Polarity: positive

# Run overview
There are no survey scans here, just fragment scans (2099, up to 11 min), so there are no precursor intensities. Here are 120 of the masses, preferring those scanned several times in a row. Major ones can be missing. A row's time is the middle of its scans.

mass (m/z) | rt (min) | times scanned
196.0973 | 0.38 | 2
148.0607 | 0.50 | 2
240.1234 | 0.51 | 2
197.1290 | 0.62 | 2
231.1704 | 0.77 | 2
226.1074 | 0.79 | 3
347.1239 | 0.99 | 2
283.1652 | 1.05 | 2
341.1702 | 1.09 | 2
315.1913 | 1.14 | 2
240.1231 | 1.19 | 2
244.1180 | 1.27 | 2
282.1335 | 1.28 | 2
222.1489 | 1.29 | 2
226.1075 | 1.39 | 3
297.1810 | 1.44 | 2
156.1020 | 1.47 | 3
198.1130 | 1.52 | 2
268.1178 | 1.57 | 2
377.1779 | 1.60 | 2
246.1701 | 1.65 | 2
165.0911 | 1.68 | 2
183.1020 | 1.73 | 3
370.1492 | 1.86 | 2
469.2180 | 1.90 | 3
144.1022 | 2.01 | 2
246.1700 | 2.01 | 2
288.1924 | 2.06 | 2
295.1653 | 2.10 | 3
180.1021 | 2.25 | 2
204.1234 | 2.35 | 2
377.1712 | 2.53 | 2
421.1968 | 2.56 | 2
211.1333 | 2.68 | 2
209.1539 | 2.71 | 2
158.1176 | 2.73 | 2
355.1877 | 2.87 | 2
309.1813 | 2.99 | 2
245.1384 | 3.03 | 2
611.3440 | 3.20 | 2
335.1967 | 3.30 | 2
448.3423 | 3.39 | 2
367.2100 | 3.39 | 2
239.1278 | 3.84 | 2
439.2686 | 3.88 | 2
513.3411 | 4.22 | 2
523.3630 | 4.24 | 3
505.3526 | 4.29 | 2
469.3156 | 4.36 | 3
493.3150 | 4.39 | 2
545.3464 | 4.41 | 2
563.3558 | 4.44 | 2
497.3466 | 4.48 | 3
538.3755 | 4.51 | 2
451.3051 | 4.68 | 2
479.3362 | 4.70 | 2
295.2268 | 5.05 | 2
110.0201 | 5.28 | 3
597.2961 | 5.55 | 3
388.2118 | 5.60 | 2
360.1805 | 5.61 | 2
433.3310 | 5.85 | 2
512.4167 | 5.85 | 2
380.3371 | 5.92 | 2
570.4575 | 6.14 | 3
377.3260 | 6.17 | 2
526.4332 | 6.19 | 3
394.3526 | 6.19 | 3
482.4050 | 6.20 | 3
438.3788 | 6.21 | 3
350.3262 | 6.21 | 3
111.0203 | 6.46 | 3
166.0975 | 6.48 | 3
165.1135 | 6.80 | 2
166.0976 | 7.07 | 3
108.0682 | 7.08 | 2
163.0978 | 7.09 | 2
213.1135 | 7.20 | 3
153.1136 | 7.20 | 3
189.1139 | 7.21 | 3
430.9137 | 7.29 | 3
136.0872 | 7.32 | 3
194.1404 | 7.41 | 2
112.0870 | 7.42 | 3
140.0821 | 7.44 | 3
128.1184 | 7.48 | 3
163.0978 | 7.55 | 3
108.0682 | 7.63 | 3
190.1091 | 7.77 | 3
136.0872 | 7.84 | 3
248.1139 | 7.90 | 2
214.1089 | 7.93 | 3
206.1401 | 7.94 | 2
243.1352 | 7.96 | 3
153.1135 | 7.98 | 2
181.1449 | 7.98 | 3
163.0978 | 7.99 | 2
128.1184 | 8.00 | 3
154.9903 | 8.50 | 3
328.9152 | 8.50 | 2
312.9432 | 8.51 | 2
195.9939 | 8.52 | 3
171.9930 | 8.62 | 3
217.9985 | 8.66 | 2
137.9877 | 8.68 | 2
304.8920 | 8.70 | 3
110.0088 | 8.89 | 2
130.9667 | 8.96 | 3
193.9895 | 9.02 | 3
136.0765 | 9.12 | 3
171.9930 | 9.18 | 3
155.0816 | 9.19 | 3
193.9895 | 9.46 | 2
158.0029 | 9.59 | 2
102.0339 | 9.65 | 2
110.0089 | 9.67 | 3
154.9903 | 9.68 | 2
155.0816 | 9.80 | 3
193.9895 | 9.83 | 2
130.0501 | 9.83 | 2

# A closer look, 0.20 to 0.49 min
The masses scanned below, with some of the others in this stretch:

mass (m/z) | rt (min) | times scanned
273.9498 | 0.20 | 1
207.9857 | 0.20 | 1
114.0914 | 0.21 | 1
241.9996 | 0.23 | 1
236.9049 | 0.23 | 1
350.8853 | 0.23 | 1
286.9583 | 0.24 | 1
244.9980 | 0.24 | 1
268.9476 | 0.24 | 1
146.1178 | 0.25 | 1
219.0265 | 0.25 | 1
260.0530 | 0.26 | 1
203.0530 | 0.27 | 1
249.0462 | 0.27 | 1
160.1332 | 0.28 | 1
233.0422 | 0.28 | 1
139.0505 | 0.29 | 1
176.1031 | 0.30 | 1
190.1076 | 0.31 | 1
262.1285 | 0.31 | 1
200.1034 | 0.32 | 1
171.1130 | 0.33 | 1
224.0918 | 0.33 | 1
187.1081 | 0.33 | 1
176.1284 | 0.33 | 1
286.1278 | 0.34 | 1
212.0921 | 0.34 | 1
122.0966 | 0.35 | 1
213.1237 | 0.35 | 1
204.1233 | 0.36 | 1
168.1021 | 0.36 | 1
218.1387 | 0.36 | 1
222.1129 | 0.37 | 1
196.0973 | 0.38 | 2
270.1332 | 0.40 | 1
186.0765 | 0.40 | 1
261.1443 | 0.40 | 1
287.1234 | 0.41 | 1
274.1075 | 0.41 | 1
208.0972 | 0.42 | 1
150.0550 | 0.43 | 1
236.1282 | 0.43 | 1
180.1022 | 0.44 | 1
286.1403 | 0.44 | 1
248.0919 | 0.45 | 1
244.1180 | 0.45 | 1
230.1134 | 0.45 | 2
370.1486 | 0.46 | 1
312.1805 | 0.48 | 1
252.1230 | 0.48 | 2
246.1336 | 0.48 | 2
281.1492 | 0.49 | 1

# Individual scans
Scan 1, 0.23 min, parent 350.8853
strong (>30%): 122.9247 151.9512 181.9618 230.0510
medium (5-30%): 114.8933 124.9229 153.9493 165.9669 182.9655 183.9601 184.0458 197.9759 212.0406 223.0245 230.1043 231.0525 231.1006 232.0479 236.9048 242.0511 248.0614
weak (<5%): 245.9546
Reads as inorganic or metal-containing ion.

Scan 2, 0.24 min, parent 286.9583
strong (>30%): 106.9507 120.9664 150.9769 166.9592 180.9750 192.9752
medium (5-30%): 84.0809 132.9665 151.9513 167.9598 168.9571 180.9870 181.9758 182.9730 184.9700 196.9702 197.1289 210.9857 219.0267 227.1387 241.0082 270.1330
Fragments with one fitting formula: 84.0809 C5H10N+.

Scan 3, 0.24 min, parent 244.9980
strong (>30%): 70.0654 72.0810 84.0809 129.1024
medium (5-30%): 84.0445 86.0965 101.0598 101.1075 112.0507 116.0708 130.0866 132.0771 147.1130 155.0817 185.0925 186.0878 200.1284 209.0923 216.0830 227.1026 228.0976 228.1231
Not annotated.

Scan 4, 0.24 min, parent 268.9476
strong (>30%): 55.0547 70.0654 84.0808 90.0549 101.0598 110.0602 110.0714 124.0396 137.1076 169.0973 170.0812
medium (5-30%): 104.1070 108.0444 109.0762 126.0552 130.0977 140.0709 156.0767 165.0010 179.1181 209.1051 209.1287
Fragments with one fitting formula: 55.0547 C4H7+.

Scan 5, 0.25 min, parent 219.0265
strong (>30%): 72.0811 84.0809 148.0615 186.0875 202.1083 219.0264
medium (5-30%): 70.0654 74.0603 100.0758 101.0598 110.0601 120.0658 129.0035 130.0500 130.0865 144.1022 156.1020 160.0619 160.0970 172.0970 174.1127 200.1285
Fragments with one fitting formula: 130.0500 C5H8NO3+, 74.0603 C3H8NO+, 70.0654 C4H8N+.

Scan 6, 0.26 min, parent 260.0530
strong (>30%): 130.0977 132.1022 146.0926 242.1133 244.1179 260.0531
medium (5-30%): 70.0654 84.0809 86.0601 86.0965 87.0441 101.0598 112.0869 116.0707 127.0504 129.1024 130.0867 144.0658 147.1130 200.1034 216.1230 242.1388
Tentative composition C8H15KNO6+. Another ion of the same compound would help confirm this.

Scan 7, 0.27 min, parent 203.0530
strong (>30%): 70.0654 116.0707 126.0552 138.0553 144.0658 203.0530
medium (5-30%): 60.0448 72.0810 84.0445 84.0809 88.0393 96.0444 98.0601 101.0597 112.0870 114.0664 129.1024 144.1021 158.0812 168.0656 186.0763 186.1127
Fragments with one fitting formula: 138.0553 C7H8NO2+, 126.0552 C6H8NO2+, 101.0597 C5H9O2+, 98.0601 C5H8NO+, 96.0444 C5H6NO+, 84.0445 C4H6NO+, 60.0448 C2H6NO+. Commonly read as 84.0445 (glutamate or glutamine fragment), though other structures fit.

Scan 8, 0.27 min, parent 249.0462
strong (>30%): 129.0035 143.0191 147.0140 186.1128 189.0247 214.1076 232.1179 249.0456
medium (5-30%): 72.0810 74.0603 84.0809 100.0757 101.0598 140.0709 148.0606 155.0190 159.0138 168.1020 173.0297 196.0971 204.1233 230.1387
Neutral losses: C2H4O2 to 189.0247.

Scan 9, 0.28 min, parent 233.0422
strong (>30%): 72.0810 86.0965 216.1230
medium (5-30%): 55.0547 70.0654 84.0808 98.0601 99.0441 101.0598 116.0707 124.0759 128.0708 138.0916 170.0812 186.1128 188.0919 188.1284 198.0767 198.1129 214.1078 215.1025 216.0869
Fragments with one fitting formula: 128.0708 C6H10NO2+, 116.0707 C5H10NO2+, 99.0441 C5H7O2+, 98.0601 C5H8NO+, 84.0808 C5H10N+, 72.0810 C4H10N+, 70.0654 C4H8N+, 55.0547 C4H7+.

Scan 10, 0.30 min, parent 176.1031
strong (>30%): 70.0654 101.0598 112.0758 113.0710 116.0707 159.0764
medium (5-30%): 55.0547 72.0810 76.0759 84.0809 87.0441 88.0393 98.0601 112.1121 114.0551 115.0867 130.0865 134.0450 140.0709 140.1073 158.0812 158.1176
[M+H]+ of C6H13N3O3, probably Citrulline, NC(=O)NCCCC(N)C(=O)O.
Peak formulas, by exact mass:
159.0764 C6H11N2O3+ (NH3 lost)
116.0707 C5H10NO2+ from *CCCC(N)C(=O)O
115.0867 C5H11N2O+ (CH3NO2 lost)
114.0551 C5H8NO2+ (CH6N2O lost)
113.0710 C5H9N2O+ (CH5NO2 lost)
101.0598 C5H9O2+ (CH5N3O lost)
98.0601 C5H8NO+ (CH6N2O2 lost)
88.0393 C3H6NO2+ (C3H8N2O lost)
87.0441 C4H7O2+ (C2H7N3O lost)
84.0809 C5H10N+ (CH4N2O3 lost)
76.0759 C3H10NO+
72.0810 C4H10N+
70.0654 C4H8N+
55.0547 C4H7+
Candidates for C6H13N3O3 [M+H]+, with the chance of each:
0.87 Citrulline, NC(=O)NCCCC(N)C(=O)O
0.13 none of these

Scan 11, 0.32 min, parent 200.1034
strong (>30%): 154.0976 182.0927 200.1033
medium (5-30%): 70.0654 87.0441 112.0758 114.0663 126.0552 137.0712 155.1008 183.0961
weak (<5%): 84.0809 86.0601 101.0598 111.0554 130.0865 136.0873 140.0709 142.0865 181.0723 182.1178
The ion is C8H14N3O3+.
Peak formulas, by exact mass:
200.1033 precursor
182.0927 C8H12N3O2+ (H2O lost)
154.0976 C7H12N3O+ (CH2O2 lost)
142.0865 C7H12NO2+ (CH2N2O lost)
140.0709 C7H10NO2+ (CH4N2O lost)
137.0712 C7H9N2O+ (CH5NO2 lost)
136.0873 C7H10N3+ (CH2O2 + H2O lost)
130.0865 C6H12NO2+ (C2H2N2O lost)
126.0552 C6H8NO2+ (C2H6N2O lost)
114.0663 C4H8N3O+ (C4H6O2 lost)
112.0758 C6H10NO+ (C2H4N2O2 lost)
111.0554 C5H7N2O+ (C3H7NO2 lost)
101.0598 C5H9O2+ (C3H5N3O lost)
87.0441 C4H7O2+
86.0601 C4H8NO+
84.0809 C5H10N+
70.0654 C4H8N+

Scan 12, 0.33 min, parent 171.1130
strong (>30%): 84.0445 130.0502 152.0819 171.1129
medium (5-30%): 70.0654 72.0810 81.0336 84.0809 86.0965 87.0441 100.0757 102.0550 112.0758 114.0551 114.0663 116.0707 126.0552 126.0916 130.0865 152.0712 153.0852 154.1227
Likely formula C8H14N2O2 ([M+H]+, ion C8H15N2O2+).

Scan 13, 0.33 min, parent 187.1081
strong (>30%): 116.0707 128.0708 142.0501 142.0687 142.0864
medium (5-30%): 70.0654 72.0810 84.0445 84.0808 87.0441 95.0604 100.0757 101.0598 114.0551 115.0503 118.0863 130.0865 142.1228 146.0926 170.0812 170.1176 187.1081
Likely formula C8H14N2O3 ([M+H]+, ion C8H15N2O3+).
Peak formulas, by exact mass:
187.1081 precursor
170.0812 C8H12NO3+ (NH3 lost)
142.0864 C7H12NO2+ (CH3NO lost)
142.0501 C6H8NO3+ (C2H7N lost)
130.0865 C6H12NO2+ (C2H3NO lost)
128.0708 C6H10NO2+ (C2H5NO lost)
118.0863 C5H12NO2+ (C3H3NO lost)
116.0707 C5H10NO2+ (C3H5NO lost)
115.0503 C4H7N2O2+ (C4H8O lost)
114.0551 C5H8NO2+ (C3H7NO lost)
101.0598 C5H9O2+ (C3H6N2O lost)
100.0757 C5H10NO+ (C3H5NO2 lost)
95.0604 C5H7N2+ (C3H8O3 lost)
87.0441 C4H7O2+
84.0808 C5H10N+
84.0445 C4H6NO+
72.0810 C4H10N+
70.0654 C4H8N+
Candidates for C8H14N2O3 [M+H]+, with the chance of each:
0.30 Alanyl-proline, CC(N)C(=O)N1CCCC1C(=O)O
0.03 1-[2-(methylamino)acetyl]pyrrolidine-2-carboxylic acid, CNCC(=O)N1CCCC1C(=O)O
0.67 none of these

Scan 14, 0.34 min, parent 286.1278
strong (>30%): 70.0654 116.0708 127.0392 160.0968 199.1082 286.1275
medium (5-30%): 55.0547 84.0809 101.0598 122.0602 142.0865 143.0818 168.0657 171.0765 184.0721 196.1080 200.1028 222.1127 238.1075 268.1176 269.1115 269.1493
Tentative composition C11H21NNaO6+. Another ion of the same compound would help confirm this.
Peak formulas, by exact mass:
286.1275 precursor
168.0657 C8H10NO3+
160.0968 C7H14NO3+
142.0865 C7H12NO2+
127.0392 C6H7O3+
122.0602 C7H8NO+
116.0708 C5H10NO2+
101.0598 C5H9O2+
84.0809 C5H10N+
70.0654 C4H8N+
55.0547 C4H7+

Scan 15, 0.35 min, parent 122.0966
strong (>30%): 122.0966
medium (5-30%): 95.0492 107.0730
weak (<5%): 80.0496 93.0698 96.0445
The ion is C8H12N+.

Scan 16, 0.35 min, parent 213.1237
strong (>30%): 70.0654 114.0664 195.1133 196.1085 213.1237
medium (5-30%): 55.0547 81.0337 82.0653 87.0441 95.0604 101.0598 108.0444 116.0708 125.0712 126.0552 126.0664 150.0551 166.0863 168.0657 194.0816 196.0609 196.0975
Likely formula C10H16N2O3 ([M+H]+, ion C10H17N2O3+).
Peak formulas, by exact mass:
213.1237 precursor
196.0975 C10H14NO3+ (NH3 lost)
195.1133 C10H15N2O2+ (H2O lost)
168.0657 C8H10NO3+ (C2H7N lost)
166.0863 C9H12NO2+ (CH5NO lost)
150.0551 C8H8NO2+
126.0552 C6H8NO2+ (C4H9NO lost)
125.0712 C6H9N2O+ (C4H8O2 lost)
116.0708 C5H10NO2+ (C5H7NO lost)
108.0444 C6H6NO+
101.0598 C5H9O2+
95.0604 C5H7N2+
87.0441 C4H7O2+
82.0653 C5H8N+
81.0337 C5H5O+
70.0654 C4H8N+
55.0547 C4H7+

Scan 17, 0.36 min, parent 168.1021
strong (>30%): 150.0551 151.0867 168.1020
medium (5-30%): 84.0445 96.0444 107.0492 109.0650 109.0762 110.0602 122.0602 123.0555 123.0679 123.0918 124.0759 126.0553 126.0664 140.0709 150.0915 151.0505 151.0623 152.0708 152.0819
Likely formula C9H13NO2 ([M+H]+, ion C9H14NO2+).
Peak formulas, by exact mass:
168.1020 precursor
152.0708 C8H10NO2+ (CH4 lost)
150.0915 C9H12NO+ (H2O lost)
140.0709 C7H10NO2+ (C2H4 lost)
126.0553 C6H8NO2+ (C3H6 lost)
124.0759 C7H10NO+ (C2H4O lost)
123.0679 C7H9NO+•
122.0602 C7H8NO+ (C2H6O lost)
110.0602 C6H8NO+ (C3H6O lost)
109.0650 C7H9O+ (C2H5NO lost)
107.0492 C7H7O+ (C2H7NO lost)
96.0444 C5H6NO+ (C4H8O lost)
84.0445 C4H6NO+ (C5H8O lost)
Candidates for C9H13NO2 [M+H]+, with the chance of each:
0.26 pyrithyldione, CCC1(CC)C(=O)C=CN=C1O
0.11 1-(4-hydroxy-2,6-dimethyl-5,6-dihydropyridin-3-yl)ethanone, CC(=O)C1=C(O)CC(C)N=C1C
0.04 CC1C(O)CC2C=CNC(=O)C21
0.03 1,2-Diethyl-3-hydroxypyridin-4-one, CCc1c(O)c(=O)ccn1CC
0.56 none of these

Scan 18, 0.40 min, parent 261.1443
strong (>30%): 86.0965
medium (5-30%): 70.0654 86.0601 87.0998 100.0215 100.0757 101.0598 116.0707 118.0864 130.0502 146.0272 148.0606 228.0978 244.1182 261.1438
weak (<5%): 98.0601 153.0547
[M+H]+ of C11H20N2O5; a weak lead is Leu-Glu, CC(C)CC(N)C(=O)NC(CCC(=O)O)C(=O)O or something close to it. Likely class: Carboxylic acids and derivatives.
Peak formulas, by exact mass:
261.1438 precursor
244.1182 C11H18NO5+ (NH3 lost)
153.0547 C8H9O3+
148.0606 C5H10NO4+
130.0502 C5H8NO3+
118.0864 C5H12NO2+
116.0707 C5H10NO2+
101.0598 C5H9O2+
100.0757 C5H10NO+
98.0601 C5H8NO+
86.0965 C5H12N+
86.0601 C4H8NO+
70.0654 C4H8N+

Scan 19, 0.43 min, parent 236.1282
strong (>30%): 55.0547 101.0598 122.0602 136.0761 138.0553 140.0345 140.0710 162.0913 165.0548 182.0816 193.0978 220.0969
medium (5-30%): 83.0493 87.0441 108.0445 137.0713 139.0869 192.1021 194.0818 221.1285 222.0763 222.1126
The ion is C13H18NO3+.
Peak formulas, by exact mass:
222.1126 C12H16NO3+ (CH2 lost)
220.0969 C12H14NO3+ (CH4 lost)
194.0818 C10H12NO3+ (C3H6 lost)
192.1021 C11H14NO2+ (C2H4O lost)
182.0816 C9H12NO3+ (C4H6 lost)
165.0548 C9H9O3+ (C4H9N lost)
162.0913 C10H12NO+ (C3H6O2 lost)
140.0710 C7H10NO2+ (C6H8O lost)
140.0345 C6H6NO3+ (C7H12 lost)
138.0553 C7H8NO2+ (C6H10O lost)
136.0761 C8H10NO+
122.0602 C7H8NO+
108.0445 C6H6NO+
101.0598 C5H9O2+
87.0441 C4H7O2+
83.0493 C5H7O+
55.0547 C4H7+

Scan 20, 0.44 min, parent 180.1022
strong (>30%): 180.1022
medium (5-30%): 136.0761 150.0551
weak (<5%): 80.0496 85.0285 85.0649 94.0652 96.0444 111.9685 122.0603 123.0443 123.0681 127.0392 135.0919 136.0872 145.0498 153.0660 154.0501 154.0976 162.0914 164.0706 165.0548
The ion is C10H14NO2+.
Peak formulas, by exact mass:
180.1022 precursor
164.0706 C9H10NO2+ (CH4 lost)
162.0914 C10H12NO+ (H2O lost)
150.0551 C8H8NO2+ (C2H6 lost)
136.0761 C8H10NO+ (C2H4O lost)
123.0443 C7H7O2+ (C3H7N lost)
122.0603 C7H8NO+ (C3H6O lost)
96.0444 C5H6NO+ (C5H8O lost)
94.0652 C6H8N+ (C4H6O2 lost)
85.0649 C5H9O+ (C5H5NO lost)
85.0285 C4H5O2+ (C6H9N lost)
80.0496 C5H6N+

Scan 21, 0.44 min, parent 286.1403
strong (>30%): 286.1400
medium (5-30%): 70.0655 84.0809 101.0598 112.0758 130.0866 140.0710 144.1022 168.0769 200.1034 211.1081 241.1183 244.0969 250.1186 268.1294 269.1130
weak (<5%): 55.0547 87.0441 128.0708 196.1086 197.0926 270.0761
The ion is C12H20N3O5+.
Peak formulas, by exact mass:
286.1400 precursor
269.1130 C12H17N2O5+ (NH3 lost)
268.1294 C12H18N3O4+ (H2O lost)
250.1186 C12H16N3O3+ (2 H2O lost)
241.1183 C11H17N2O4+ (CH3NO lost)
211.1081 C10H15N2O3+ (C2H5NO2 lost)
200.1034 C8H14N3O3+ (C4H6O2 lost)
197.0926 C9H13N2O3+ (C3H7NO2 lost)
196.1086 C9H14N3O2+ (C3H6O3 lost)
168.0769 C7H10N3O2+
144.1022 C7H14NO2+
140.0710 C7H10NO2+
130.0866 C6H12NO2+
128.0708 C6H10NO2+
112.0758 C6H10NO+
101.0598 C5H9O2+
87.0441 C4H7O2+
84.0809 C5H10N+
70.0655 C4H8N+
55.0547 C4H7+

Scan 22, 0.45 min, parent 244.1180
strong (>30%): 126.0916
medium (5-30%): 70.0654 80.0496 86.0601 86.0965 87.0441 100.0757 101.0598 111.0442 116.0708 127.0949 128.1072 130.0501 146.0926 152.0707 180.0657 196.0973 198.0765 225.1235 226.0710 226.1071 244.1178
Comes out with scan 18, and together they fit one molecule, C11H20N2O5, as [M+H]+ there and [M+H-NH3]+ here. That would make the ion C11H18NO5+.
Peak formulas, by exact mass:
244.1178 precursor
226.1071 C11H16NO4+ (H2O lost)
198.0765 C9H12NO4+ (C2H6O lost)
196.0973 C10H14NO3+ (CH4O2 lost)
180.0657 C9H10NO3+
152.0707 C8H10NO2+ (C3H8O3 lost)
130.0501 C5H8NO3+
128.1072 C7H14NO+
126.0916 C7H12NO+
116.0708 C5H10NO2+
111.0442 C6H7O2+
101.0598 C5H9O2+
100.0757 C5H10NO+
87.0441 C4H7O2+
86.0965 C5H12N+
86.0601 C4H8NO+
80.0496 C5H6N+
70.0654 C4H8N+

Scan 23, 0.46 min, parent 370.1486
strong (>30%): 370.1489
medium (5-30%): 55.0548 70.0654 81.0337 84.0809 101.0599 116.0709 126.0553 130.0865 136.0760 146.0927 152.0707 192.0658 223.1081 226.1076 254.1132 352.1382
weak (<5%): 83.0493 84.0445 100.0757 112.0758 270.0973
Formula candidates: C16H21N5NaO4+ 0.10. Neutral losses: H2O to 352.1382. Fragments with one fitting formula: 152.0707 C8H10NO2+, 146.0927 C5H12N3O2+, 136.0760 C8H10NO+, 130.0865 C6H12NO2+, 126.0553 C6H8NO2+, 116.0709 C5H10NO2+, 112.0758 C6H10NO+, 101.0599 C5H9O2+, 100.0757 C5H10NO+, 84.0809 C5H10N+, 84.0445 C4H6NO+, 83.0493 C5H7O+, 81.0337 C5H5O+, 70.0654 C4H8N+, 55.0548 C4H7+. Commonly read as 136.0760 (tyrosine immonium), 84.0809 (lysine or pipecolate immonium), 84.0445 (glutamate or glutamine fragment), though other structures fit.

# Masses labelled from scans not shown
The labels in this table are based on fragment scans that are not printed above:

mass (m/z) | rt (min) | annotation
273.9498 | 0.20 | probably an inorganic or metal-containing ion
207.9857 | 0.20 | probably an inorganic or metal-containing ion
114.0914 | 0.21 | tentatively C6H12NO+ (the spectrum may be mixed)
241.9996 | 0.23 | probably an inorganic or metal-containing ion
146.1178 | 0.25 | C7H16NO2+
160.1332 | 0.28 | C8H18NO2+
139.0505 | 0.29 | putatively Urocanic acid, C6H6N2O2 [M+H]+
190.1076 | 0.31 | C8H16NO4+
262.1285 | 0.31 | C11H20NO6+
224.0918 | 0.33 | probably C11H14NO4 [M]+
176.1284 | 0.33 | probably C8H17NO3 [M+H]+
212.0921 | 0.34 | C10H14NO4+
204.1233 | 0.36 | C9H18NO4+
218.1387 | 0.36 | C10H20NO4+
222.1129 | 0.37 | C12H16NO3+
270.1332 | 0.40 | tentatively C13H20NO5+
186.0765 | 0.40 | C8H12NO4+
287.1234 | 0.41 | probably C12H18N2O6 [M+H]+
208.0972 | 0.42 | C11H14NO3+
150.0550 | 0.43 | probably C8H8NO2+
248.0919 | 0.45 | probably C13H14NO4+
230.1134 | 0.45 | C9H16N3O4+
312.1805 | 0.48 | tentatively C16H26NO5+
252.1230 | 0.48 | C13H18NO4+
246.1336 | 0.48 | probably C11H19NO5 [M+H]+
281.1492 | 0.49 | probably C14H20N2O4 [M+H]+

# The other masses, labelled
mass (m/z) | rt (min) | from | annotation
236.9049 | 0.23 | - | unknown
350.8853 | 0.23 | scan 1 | probably an inorganic or metal-containing ion
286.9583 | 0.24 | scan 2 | unknown
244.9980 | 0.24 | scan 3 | unknown
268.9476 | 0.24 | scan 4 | unknown
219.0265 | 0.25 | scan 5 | unknown
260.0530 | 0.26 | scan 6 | tentatively C8H15KNO6+
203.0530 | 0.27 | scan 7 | unknown
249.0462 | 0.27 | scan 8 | unknown
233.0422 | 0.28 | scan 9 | unknown
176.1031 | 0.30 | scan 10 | likely Citrulline, C6H13N3O3 [M+H]+
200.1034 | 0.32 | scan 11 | C8H14N3O3+
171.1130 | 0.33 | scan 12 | probably C8H14N2O2 [M+H]+
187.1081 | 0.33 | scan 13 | probably C8H14N2O3 [M+H]+
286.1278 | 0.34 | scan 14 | tentatively C11H21NNaO6+
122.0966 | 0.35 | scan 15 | probably C8H12N+
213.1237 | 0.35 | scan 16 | probably C10H16N2O3 [M+H]+
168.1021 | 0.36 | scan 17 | probably C9H13NO2 [M+H]+
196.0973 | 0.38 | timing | probably [M+H-NH3]+ of the molecule that gives 213.1237 (C10H16N2O3)
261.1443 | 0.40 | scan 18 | tentatively Leu-Glu or an isomer, C11H20N2O5 [M+H]+
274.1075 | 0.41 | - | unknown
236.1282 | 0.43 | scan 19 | C13H18NO3+
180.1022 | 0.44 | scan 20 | C10H14NO2+
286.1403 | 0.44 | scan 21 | C12H20N3O5+
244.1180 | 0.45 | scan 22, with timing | probably [M+H-NH3]+ of the molecule that gives 261.1443 (tentatively Leu-Glu or an isomer)
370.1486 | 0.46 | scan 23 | unknown

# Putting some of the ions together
- At 0.35 min, 2 masses probably come from one molecule, C10H16N2O3: 213.1237 [M+H]+ and 196.0973 [M+H-NH3]+.
- At 0.40 min, 2 masses probably come from one molecule, tentatively Leu-Glu or an isomer (C11H20N2O5): 261.1443 [M+H]+ and 244.1180 [M+H-NH3]+.